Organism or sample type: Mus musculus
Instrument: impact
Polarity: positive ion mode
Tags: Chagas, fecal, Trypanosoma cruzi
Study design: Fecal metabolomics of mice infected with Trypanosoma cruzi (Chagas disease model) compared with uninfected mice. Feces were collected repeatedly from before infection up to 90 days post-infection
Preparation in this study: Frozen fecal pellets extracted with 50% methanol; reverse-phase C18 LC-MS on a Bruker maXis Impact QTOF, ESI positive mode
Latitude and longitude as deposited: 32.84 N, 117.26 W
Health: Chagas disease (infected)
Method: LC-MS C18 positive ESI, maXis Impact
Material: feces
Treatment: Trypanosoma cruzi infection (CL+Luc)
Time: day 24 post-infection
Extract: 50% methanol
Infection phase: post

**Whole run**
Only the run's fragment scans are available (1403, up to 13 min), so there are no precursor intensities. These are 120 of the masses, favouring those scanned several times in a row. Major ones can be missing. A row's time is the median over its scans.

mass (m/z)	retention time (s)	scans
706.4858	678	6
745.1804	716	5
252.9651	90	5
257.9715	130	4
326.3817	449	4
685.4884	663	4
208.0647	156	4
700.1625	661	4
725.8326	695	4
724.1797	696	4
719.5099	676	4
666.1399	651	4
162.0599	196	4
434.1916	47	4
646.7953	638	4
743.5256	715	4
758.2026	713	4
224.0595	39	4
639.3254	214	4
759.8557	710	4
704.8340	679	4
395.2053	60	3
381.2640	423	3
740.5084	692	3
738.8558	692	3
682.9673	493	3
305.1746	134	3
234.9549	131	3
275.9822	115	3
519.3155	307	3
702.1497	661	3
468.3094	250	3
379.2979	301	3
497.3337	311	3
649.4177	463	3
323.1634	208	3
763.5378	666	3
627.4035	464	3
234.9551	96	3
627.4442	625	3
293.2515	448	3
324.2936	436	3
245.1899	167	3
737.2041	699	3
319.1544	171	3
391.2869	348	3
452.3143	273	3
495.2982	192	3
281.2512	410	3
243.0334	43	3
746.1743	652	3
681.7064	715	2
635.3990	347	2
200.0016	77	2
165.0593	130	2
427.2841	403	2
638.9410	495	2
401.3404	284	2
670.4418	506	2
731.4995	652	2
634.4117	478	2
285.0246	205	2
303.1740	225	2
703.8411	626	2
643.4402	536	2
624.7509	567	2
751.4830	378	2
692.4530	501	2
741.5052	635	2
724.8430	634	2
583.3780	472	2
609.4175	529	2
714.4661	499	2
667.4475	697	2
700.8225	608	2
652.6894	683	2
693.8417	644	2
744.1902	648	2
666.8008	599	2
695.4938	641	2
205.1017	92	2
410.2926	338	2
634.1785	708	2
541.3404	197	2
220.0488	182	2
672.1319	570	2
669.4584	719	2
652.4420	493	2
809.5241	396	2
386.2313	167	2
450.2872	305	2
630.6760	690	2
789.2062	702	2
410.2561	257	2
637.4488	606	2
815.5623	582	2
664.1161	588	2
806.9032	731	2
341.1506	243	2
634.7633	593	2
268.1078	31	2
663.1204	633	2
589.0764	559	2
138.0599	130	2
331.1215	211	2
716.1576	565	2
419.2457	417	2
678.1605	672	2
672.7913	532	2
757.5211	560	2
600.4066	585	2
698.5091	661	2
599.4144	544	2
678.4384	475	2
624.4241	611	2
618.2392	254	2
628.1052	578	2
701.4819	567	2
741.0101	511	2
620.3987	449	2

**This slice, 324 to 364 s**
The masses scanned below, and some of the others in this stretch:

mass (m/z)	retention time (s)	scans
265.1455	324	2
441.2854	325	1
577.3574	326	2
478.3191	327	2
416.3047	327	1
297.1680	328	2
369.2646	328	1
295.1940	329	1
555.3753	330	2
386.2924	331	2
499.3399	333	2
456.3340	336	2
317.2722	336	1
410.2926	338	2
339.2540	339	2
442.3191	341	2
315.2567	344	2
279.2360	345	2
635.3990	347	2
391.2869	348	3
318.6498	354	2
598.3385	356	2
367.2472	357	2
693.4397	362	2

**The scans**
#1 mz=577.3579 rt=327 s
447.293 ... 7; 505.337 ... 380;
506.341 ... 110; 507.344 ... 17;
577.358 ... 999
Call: Likely formula C27H54O11 ([M+Na]+, ion C27H54NaO11+). This ion alone may not settle the call. (p = 0.84)

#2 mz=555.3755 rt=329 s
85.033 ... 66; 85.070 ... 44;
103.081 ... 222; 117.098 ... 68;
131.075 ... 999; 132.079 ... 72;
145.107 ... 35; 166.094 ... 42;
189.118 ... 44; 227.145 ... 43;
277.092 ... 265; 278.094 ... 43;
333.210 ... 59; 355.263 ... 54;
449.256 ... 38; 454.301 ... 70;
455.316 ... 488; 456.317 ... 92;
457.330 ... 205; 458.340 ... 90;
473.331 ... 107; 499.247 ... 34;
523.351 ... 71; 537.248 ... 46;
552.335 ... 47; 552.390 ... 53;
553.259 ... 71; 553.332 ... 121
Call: Comes out with scan 1, and the two masses fit one molecule, C27H54O11, as [M+Na]+ there and [M+H]+ here. So this ion is probably C27H55O11+.

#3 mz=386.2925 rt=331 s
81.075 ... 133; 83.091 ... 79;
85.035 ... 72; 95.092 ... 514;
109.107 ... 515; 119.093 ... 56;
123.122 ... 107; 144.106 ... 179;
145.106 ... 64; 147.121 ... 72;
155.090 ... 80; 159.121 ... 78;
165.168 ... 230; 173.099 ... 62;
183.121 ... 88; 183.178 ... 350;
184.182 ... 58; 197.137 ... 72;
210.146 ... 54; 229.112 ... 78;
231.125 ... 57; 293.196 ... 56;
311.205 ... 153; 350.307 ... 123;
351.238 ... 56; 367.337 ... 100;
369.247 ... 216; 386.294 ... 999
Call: Best ion formula, uncertain: C21H40NO5+. A better scan would help confirm this. Some main peaks are unassigned, so the spectrum may be mixed.

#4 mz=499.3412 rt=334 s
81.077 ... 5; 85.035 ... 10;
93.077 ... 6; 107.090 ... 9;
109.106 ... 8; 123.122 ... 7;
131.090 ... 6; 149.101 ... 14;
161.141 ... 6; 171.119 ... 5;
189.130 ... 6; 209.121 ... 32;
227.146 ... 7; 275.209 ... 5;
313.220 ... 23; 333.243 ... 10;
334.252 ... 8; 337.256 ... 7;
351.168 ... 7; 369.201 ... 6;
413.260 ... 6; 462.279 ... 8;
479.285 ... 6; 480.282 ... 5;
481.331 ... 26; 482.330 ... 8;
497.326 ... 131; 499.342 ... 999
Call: Best ion formula, uncertain: C29H48NaO5+. A better scan would help confirm this.

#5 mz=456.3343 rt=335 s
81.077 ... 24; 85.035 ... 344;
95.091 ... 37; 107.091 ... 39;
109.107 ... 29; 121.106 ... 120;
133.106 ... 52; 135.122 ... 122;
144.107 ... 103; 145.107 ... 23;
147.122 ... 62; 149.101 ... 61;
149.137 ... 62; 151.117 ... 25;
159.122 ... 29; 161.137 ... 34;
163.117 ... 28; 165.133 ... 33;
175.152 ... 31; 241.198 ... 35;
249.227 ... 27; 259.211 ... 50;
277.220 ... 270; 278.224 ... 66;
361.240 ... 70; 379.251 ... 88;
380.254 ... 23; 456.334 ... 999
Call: Best ion formula, uncertain: C25H46NO6+.

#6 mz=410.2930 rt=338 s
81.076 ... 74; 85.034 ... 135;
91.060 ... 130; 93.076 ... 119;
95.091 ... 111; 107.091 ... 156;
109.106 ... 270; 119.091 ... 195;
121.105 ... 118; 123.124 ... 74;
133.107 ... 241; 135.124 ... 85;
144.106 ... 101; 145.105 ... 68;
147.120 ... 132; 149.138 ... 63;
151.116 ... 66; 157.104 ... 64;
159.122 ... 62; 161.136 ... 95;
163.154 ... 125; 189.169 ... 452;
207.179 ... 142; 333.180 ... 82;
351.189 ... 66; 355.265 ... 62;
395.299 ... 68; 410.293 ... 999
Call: Best ion formula, uncertain: C23H40NO5+. A better scan would help confirm this. Some main peaks are unassigned, so the spectrum may be mixed.

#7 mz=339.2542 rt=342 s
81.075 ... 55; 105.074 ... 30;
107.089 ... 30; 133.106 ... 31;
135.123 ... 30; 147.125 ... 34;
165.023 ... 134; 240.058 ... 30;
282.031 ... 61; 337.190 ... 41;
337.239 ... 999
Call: Best ion formula, uncertain: C20H35O4+. This ion alone may not settle the call.

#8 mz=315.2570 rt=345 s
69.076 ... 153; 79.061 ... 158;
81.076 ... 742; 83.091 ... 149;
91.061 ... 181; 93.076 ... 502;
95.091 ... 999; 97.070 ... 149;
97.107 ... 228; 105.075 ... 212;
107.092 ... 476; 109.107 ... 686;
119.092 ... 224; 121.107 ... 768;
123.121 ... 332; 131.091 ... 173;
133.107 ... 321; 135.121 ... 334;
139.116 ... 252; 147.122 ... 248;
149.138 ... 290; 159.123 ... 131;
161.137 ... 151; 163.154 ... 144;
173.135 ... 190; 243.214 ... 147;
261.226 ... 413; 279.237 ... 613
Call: Likely formula C18H34O4 ([M+H]+, ion C18H35O4+). Some main peaks are unassigned, so the spectrum may be mixed.

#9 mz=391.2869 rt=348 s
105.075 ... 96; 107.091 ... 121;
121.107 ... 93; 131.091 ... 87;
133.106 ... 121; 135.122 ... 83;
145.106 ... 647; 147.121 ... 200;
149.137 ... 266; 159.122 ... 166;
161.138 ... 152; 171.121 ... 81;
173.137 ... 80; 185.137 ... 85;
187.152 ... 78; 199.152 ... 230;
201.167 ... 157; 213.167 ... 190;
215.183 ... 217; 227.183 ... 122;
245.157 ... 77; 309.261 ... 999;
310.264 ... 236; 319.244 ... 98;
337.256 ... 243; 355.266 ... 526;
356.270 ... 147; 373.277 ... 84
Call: Composition C24H39O4+; not identified further. A better scan would help confirm this. Some main peaks are unassigned, so the spectrum may be mixed.

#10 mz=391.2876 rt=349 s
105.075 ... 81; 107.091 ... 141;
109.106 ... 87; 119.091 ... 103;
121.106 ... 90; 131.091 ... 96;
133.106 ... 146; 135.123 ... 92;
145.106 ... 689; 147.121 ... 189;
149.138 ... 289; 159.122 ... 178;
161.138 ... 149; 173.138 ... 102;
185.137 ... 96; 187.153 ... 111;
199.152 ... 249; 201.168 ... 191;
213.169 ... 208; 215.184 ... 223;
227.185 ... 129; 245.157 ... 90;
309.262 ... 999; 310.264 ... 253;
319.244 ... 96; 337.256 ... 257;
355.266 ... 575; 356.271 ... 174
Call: Composition C24H39O4+; not identified further. A better scan would help confirm this. Some main peaks are unassigned, so the spectrum may be mixed.

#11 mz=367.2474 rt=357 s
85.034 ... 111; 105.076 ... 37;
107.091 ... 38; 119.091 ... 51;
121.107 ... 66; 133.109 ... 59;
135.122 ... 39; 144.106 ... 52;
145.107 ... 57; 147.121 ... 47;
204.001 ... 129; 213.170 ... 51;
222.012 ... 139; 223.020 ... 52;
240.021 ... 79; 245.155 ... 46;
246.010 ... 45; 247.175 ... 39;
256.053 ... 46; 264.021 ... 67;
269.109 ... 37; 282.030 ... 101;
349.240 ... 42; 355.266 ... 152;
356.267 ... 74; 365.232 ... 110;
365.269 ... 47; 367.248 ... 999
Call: Best ion formula, uncertain: C21H35O5+. A better scan would help confirm this.

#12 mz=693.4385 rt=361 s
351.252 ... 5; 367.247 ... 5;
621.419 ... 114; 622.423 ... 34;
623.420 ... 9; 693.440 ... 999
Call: Likely CCCCCCCCCCOCCOCCOCCOCCOCCOCCOCCOCCOCCOCCOCCC(=O)O or a close isomer (C33H66O13, [M+Na]+). (p = 0.71).
Fragment ions:
- m/z 693.440 C33H66NaO13+ (precursor)
- m/z 351.252 C19H36NaO4+

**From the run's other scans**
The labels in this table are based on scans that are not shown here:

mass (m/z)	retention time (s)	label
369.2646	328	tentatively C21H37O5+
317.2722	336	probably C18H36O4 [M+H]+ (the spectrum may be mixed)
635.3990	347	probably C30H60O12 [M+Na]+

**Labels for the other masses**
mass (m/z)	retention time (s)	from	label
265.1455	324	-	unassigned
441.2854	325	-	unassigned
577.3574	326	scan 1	probably C27H54O11 [M+Na]+
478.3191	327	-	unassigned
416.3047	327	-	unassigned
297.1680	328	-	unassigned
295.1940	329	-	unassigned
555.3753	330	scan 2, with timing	probably [M+H]+ of the molecule that gives 577.3574 (C27H54O11)
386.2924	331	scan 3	tentatively C21H40NO5+ (the spectrum may be mixed)
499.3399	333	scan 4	tentatively C29H48NaO5+
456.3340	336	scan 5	tentatively C25H46NO6+
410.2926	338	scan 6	tentatively C23H40NO5+ (the spectrum may be mixed)
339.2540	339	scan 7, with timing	tentatively C20H35O4+, though it may just be [M+Na]+ of the molecule that gives 317.2722 (C18H36O4)
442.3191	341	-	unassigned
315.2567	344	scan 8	probably C18H34O4 [M+H]+ (the spectrum may be mixed)
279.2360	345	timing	probably [M+H-2H2O]+ of the molecule that gives 315.2567 (C18H34O4)
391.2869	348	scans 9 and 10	probably C24H39O4+ (the spectrum may be mixed)
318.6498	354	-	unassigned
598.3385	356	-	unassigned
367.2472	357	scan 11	tentatively C21H35O5+
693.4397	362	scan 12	likely CCCCCCCCCCOCCOCCOCCOCCOCCOCCOCCOCCOCCOCCOCCC(=O)O or an isomer, C33H66O13 [M+Na]+, usually a lab contaminant

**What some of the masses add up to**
- At 326 s, 2 masses probably come from one molecule, C27H54O11: 577.3574 [M+Na]+ and 555.3753 [M+H]+.
- At 344 s, 2 masses probably come from one molecule, C18H34O4: 315.2567 [M+H]+ and 279.2360 [M+H-2H2O]+.